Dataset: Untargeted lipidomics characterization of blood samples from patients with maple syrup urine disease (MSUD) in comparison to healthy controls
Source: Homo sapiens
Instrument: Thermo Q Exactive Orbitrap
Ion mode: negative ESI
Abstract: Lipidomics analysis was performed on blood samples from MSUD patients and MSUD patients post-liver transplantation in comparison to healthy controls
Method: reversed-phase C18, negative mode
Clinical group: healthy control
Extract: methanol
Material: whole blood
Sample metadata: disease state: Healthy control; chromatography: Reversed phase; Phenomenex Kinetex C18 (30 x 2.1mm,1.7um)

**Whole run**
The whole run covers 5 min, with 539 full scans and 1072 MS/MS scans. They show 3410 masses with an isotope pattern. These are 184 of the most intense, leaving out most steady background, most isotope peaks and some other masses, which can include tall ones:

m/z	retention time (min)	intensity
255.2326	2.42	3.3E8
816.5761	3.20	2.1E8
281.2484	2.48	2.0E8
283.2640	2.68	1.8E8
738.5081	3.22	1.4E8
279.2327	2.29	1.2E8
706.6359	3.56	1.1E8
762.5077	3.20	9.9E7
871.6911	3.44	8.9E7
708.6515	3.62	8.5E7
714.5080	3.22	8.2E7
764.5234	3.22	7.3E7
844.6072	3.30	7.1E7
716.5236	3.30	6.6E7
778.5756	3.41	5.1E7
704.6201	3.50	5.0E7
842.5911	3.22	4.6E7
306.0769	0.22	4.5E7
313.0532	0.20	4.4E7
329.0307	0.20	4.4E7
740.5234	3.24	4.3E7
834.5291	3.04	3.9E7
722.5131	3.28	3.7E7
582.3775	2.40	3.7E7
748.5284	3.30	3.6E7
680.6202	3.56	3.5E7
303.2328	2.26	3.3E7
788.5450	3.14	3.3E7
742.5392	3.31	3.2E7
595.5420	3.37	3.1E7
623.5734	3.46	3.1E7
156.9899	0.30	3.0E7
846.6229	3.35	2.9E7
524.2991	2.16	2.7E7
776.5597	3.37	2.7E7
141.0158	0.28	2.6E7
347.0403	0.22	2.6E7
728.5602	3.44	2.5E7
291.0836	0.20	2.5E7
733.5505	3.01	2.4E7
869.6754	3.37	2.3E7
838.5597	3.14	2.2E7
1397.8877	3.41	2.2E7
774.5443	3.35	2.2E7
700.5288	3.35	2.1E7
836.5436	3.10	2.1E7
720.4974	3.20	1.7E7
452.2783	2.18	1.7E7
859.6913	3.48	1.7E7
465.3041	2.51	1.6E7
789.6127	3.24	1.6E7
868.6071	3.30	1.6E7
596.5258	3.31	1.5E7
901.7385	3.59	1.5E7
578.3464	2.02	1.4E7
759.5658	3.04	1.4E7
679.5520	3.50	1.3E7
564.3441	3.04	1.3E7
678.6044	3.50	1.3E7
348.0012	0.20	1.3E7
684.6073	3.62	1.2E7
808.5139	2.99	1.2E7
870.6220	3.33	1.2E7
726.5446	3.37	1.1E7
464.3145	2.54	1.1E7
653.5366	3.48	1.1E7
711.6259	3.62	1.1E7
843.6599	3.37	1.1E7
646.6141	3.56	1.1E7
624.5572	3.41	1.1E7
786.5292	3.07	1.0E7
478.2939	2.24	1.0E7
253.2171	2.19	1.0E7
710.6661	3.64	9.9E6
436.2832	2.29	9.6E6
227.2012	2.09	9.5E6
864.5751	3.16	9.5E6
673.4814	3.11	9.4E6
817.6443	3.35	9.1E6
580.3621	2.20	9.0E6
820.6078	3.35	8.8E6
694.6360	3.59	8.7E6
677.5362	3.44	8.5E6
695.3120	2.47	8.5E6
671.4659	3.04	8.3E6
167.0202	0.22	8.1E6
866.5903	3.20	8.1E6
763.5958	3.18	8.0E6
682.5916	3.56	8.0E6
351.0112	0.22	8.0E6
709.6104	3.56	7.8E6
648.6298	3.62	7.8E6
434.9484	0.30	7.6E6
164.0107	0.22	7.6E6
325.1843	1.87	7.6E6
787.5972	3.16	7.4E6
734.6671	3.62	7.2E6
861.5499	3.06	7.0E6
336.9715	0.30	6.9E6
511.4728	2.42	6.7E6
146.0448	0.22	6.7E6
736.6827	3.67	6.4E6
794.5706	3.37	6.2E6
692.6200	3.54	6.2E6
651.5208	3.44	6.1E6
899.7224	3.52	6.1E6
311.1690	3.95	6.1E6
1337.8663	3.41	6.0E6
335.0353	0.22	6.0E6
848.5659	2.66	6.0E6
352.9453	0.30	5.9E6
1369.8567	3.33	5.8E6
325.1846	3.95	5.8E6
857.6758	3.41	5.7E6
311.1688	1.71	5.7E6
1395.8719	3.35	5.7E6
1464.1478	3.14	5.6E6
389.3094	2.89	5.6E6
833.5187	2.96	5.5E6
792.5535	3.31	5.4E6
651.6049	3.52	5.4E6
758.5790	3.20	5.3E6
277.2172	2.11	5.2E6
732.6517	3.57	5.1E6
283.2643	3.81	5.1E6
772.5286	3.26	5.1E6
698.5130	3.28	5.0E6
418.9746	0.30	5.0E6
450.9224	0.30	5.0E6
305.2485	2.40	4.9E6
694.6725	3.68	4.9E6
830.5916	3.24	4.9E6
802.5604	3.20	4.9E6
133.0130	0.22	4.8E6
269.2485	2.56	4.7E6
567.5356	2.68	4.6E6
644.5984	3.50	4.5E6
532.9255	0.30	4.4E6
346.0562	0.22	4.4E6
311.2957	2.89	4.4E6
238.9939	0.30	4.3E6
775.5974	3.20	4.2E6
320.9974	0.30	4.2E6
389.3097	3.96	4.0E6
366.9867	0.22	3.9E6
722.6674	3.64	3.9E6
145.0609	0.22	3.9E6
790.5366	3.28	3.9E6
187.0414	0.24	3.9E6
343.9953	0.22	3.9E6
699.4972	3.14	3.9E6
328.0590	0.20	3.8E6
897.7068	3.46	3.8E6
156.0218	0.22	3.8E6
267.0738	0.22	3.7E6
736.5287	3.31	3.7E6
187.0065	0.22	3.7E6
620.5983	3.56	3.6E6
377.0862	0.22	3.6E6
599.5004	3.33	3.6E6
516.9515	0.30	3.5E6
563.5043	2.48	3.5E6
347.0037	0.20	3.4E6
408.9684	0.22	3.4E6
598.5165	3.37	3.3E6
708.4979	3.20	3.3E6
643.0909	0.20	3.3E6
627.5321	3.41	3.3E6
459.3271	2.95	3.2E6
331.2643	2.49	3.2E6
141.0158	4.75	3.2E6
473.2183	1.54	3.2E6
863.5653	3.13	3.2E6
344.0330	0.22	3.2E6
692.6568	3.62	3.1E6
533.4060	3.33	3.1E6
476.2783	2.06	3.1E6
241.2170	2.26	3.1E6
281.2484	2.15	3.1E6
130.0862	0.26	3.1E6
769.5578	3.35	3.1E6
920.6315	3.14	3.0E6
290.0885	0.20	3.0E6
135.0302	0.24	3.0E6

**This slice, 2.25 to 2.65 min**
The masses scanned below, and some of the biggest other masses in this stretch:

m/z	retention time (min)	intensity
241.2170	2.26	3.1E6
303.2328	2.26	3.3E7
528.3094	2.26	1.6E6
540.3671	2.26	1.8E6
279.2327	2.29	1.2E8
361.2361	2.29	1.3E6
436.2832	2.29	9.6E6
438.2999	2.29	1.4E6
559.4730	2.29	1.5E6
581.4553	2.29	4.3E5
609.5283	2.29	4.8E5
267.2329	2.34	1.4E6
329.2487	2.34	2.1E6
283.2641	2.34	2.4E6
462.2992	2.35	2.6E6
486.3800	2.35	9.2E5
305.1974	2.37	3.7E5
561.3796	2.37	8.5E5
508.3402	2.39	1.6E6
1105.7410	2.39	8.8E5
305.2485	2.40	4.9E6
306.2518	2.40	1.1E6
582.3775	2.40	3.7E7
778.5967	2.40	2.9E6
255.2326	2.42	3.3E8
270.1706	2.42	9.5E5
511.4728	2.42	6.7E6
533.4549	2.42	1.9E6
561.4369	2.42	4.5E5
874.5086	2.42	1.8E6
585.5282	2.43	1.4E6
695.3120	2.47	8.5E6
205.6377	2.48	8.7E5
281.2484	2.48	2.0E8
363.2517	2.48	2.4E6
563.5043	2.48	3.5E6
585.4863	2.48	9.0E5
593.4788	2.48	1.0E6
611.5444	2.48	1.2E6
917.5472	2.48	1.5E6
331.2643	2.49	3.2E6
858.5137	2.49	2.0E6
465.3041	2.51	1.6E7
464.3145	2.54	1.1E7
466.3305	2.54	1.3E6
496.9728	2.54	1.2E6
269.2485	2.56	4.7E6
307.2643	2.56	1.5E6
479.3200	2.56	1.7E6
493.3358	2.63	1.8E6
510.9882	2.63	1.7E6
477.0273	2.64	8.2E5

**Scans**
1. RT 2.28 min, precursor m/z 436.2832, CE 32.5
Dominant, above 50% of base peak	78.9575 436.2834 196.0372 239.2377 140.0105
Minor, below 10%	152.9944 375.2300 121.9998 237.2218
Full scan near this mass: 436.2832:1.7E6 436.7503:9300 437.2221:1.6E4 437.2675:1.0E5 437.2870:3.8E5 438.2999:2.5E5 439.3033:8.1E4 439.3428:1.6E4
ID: The ion is C21H43NO6P-. Class: Glycerophospholipids.
Fragment ions:
- 140.0105 C2H7NO4P-
- 196.0372 C5H11NO5P-
- 239.2377 C16H31O- (C5H12NO5P lost)
- 375.2300 C19H36O5P- (C2H7NO lost)
- 436.2834 C21H43NO6P- (precursor)

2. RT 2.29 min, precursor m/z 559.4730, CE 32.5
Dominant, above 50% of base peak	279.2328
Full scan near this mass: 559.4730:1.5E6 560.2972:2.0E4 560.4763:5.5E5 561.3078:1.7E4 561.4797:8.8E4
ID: Tentative composition C36H63O4-.
Fragment ions:
- 279.2328 C18H31O2-

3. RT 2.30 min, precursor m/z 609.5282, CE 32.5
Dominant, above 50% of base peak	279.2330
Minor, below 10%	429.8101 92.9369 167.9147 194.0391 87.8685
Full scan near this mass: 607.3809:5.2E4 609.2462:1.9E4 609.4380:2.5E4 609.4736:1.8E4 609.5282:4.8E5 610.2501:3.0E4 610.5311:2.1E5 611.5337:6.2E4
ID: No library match. Candidate ion formulas, none certain: C38H73O3S-, score 0.46.

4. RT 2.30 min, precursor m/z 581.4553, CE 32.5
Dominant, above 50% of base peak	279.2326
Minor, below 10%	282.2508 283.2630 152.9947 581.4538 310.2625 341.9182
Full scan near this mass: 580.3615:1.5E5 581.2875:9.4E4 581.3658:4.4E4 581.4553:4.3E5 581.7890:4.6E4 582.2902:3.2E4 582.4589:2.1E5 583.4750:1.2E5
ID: The ion is C36H62NaO4-. Another ion of the same compound would help confirm this.
Fragment ions:
- 279.2326 C18H31O2-
- 283.2630 C18H35O2-
- 581.4538 C36H62NaO4- (precursor)

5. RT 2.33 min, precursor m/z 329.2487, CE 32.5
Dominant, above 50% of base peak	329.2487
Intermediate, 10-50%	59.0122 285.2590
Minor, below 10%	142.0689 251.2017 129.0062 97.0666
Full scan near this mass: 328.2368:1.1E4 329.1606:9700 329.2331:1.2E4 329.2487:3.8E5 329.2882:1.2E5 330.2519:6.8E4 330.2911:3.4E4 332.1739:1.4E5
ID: The ion is C22H33O2-. This scan alone may not settle the call.

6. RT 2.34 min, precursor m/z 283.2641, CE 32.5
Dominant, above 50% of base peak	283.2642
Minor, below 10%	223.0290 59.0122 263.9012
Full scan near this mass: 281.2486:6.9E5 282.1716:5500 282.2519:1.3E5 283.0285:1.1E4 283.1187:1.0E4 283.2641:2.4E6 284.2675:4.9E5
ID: C18H35O2-; most likely C18H36O2 as [M-H]-. No structure assigned.

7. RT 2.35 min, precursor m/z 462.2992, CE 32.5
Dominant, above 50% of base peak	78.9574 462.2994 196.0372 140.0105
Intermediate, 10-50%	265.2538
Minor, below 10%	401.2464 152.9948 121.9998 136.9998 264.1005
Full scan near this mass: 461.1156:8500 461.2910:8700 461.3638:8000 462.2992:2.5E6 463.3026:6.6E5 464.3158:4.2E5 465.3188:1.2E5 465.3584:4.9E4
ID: The ion is C23H45NO6P-. Class: Glycerophospholipids.
Fragment ions:
- 140.0105 C2H7NO4P-
- 152.9948 C3H6O5P-
- 196.0372 C5H11NO5P-
- 265.2538 C18H33O- (C5H12NO5P lost)
- 401.2464 C21H38O5P- (C2H7NO lost)
- 462.2994 C23H45NO6P- (precursor)

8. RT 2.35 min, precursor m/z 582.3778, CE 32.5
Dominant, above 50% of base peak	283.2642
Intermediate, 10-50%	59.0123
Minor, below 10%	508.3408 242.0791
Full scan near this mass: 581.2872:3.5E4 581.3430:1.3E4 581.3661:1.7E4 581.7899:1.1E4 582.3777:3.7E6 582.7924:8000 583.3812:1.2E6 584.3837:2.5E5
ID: Tentatively the lipid LPC 18:0 (C26H54NO7P, [M+CH3COO]-).
Fragment ions:
- 283.2642 C18H35O2-
- 508.3408 C25H51NO7P- (C3H6O2 lost)

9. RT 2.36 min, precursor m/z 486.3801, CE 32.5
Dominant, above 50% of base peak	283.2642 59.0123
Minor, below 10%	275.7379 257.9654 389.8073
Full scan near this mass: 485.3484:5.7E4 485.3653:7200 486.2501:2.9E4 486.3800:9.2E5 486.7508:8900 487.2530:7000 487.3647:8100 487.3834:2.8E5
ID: Tentative composition C27H52NO6-.
Fragment ions:
- 283.2642 C18H35O2-

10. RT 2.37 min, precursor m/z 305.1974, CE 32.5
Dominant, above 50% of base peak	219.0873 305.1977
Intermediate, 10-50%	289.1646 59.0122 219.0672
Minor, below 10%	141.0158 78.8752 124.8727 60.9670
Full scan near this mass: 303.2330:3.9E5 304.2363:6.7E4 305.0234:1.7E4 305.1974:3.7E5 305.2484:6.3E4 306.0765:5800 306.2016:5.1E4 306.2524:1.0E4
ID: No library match. Candidate ion formulas, none certain: C15H29O6-, score 0.77. Top candidate: [M-H]- of C15H30O6. Under C15H29O6-: fragments: 289.1646 C14H25O6-, 219.0873 C9H15O6-.

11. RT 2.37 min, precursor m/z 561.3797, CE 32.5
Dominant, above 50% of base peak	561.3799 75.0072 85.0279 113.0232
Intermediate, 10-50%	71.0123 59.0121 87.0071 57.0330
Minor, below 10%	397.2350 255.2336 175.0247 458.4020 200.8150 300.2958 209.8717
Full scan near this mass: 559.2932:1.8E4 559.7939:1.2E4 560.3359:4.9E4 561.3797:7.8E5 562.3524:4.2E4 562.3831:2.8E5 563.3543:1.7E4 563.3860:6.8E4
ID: C33H53O7-; most likely C33H54O7 as [M-H]-. No structure assigned. Much of the strong signal is not assigned to this ion.

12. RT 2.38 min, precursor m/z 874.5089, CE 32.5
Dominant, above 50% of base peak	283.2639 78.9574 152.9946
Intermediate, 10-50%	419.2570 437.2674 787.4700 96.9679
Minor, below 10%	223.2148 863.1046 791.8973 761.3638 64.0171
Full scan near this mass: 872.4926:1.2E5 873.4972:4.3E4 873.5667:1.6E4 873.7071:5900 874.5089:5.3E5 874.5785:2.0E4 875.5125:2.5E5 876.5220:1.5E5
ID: The ion is C44H77NO14P-. Class: Glycerophospholipids.
Fragment ions:
- 152.9946 C3H6O5P-
- 283.2639 C18H35O2-

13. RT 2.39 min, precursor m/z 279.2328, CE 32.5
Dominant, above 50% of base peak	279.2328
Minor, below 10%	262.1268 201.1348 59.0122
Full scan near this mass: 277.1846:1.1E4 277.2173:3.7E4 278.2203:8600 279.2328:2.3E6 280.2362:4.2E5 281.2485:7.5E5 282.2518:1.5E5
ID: Tentative composition C18H31O2-.

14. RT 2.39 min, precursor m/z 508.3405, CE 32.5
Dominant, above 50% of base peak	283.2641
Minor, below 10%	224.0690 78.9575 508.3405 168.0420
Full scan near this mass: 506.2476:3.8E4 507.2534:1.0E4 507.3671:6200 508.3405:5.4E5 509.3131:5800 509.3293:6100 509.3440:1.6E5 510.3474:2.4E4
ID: C25H51NO7P-; most likely C25H52NO7P as [M-H]-. No structure assigned. Class: Glycerophospholipids.
Fragment ions:
- 224.0690 C7H15NO5P-
- 283.2641 C18H35O2-
- 508.3405 C25H51NO7P- (precursor)
Structure candidates for C25H52NO7P [M-H]-, most likely first:
- CCCCCCCCCCCCCCCCCC(=O)OCC(O)COP(=O)(O)OCCN(C)C: 47%
- other: 53%

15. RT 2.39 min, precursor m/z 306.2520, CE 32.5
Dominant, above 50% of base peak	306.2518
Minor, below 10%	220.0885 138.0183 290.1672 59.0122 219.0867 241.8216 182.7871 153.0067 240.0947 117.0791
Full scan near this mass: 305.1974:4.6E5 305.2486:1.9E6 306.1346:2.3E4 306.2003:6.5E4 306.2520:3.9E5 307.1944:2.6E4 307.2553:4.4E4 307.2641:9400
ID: Tentative composition C20H33O2-. The selected precursor is its M+1 isotope peak.

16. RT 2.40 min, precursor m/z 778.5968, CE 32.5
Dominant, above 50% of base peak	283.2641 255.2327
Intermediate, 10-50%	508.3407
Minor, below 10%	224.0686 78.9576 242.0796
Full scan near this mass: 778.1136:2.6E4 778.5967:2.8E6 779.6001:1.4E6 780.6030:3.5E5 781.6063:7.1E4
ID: Tentatively the lipid PC O-33:0 (C41H84NO7P, [M+HCOO]-).
Fragment ions:
- 224.0686 C7H15NO5P-
- 255.2327 C16H31O2-
- 283.2641 C18H35O2-
- 508.3407 C25H51NO7P-

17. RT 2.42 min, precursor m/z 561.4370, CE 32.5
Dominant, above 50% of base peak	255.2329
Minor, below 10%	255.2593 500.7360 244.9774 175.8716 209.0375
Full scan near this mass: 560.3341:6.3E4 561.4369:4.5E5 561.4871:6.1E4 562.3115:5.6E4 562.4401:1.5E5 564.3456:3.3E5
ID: Tentative composition C31H61O8-.
Fragment ions:
- 255.2329 C16H31O2-

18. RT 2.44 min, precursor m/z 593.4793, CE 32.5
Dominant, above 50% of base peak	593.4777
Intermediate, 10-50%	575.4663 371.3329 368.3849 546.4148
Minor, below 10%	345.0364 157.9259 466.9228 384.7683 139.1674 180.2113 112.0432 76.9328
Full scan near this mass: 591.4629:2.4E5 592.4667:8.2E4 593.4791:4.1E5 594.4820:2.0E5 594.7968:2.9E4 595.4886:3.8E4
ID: Tentative composition C36H65O6-.

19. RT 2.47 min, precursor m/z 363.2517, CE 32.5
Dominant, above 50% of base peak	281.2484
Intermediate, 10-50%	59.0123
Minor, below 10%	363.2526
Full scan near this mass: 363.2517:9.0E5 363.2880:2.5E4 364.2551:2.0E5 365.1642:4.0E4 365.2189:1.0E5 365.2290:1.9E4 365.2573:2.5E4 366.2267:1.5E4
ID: Tentative composition C20H36NaO4-. Another ion of the same compound would help confirm this.
Fragment ions:
- 281.2484 C18H33O2- (C2H3NaO2 lost)
- 363.2526 C20H36NaO4- (precursor)

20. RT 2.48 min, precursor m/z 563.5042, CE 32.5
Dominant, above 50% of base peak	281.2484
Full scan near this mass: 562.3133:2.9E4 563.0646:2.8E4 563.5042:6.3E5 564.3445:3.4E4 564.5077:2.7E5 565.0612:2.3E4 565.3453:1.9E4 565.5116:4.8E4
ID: The ion is C36H67O4-. This scan alone may not settle the call.
Fragment ions:
- 281.2484 C18H33O2-

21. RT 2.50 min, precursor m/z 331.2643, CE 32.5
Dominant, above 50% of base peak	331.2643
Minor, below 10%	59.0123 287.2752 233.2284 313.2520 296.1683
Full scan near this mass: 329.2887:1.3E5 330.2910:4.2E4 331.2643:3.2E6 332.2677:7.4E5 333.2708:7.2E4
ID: Tentative composition C22H35O2-. This scan alone may not settle the call.

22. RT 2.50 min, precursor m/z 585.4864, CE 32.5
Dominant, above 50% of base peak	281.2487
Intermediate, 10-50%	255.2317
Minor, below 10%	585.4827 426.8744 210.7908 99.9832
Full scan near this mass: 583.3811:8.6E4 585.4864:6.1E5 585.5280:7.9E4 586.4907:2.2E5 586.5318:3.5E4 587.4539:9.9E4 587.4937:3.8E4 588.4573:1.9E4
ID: Likely FAHFA 36:1, CCCCCCCCC=CCCCCCCCC(=O)OC(CCCCCCCCC)CCCCCCCC(=O)O or a close isomer (C36H68O4, [M+Na-2H]-). Another ion of the same compound would help confirm this.
Fragment ions:
- 255.2317 C16H31O2-
- 281.2487 C18H33O2-
- 585.4827 C36H66NaO4- (precursor)

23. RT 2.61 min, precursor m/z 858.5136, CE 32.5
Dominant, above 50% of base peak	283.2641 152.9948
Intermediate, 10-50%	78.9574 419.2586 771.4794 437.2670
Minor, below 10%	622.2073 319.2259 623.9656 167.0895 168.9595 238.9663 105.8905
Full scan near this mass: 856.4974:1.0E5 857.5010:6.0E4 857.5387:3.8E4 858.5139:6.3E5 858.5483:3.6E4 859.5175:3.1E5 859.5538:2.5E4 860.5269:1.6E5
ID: Tentative composition C44H77NO13P-.
Fragment ions:
- 152.9948 C3H6O5P-
- 283.2641 C18H35O2-
- 419.2586 C28H35O3-
- 437.2670 C21H42O7P-
- 771.4794 C41H72O11P- (C3H5NO2 lost)

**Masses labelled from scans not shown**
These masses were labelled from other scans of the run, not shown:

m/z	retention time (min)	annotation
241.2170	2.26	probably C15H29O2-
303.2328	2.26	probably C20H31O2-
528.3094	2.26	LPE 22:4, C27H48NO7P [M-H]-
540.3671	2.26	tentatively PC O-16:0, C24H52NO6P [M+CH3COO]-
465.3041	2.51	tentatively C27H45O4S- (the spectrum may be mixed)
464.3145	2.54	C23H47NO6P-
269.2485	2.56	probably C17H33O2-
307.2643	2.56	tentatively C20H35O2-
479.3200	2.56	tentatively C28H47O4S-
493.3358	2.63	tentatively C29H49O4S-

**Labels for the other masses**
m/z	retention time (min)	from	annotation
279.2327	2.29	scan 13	tentatively C18H31O2-, which with 361.2361, 559.4730 and 581.4553 fits [M-H]- of C18H32O2
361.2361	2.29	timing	probably [M-H+CH3COONa]- of the molecule that gives 279.2327 (tentatively C18H32O2)
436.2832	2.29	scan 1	C21H43NO6P-
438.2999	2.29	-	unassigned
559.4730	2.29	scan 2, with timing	probably [2M-H]- of the molecule that gives 279.2327 (tentatively C18H32O2)
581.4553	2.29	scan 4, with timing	probably [2M+Na-2H]- of the molecule that gives 279.2327 (tentatively C18H32O2)
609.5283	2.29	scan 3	unassigned
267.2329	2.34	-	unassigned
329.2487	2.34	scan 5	probably C22H33O2-
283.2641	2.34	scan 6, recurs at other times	probably C18H36O2 [M-H]- (perhaps background, or a peak's tail)
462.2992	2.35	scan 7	C23H45NO6P-
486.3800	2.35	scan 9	tentatively C27H52NO6-
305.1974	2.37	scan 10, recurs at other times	unassigned (perhaps background, or a peak's tail)
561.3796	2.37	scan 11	probably C33H54O7 [M-H]- (the spectrum may be mixed)
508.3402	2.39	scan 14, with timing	C25H51NO7P-, probably an in-source fragment of the molecule that gives 778.5967 (tentatively PC O-33:0)
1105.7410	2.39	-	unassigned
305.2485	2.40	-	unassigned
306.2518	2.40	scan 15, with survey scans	probably an isotope peak of 305.2485
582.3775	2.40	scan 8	tentatively LPC 18:0, C26H54NO7P [M+CH3COO]-
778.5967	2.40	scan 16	tentatively PC O-33:0, C41H84NO7P [M+HCOO]-
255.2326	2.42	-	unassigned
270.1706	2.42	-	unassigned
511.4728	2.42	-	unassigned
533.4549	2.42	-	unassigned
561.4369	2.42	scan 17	tentatively C31H61O8-
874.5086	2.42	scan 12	C44H77NO14P-
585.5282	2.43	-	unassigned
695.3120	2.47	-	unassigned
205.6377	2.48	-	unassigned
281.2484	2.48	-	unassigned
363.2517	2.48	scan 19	tentatively C20H36NaO4-
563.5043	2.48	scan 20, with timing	probably [M-H]- of the molecule that gives 585.4863 (likely FAHFA 36:1 or an isomer)
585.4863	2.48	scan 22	likely FAHFA 36:1 or an isomer, C36H68O4 [M+Na-2H]-
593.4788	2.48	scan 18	tentatively C36H65O6-
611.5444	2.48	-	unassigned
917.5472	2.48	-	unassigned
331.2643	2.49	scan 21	tentatively C22H35O2-
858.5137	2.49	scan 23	tentatively C44H77NO13P-
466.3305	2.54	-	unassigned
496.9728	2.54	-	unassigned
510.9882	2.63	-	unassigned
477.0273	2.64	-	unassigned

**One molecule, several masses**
- At 2.29 min, 4 masses probably come from one molecule, C18H32O2: 279.2327 [M-H]-, 361.2361 [M-H+CH3COONa]-, 559.4730 [2M-H]- and 581.4553 [2M+Na-2H]-.
- At 2.40 min, 2 masses probably come from one molecule, tentatively PC O-33:0 (C41H84NO7P): 778.5967 [M+HCOO]- and 508.3402 fragment.
- At 2.48 min, 2 masses probably come from one molecule, likely FAHFA 36:1 or an isomer (C36H68O4): 585.4863 [M+Na-2H]- and 563.5043 [M-H]-.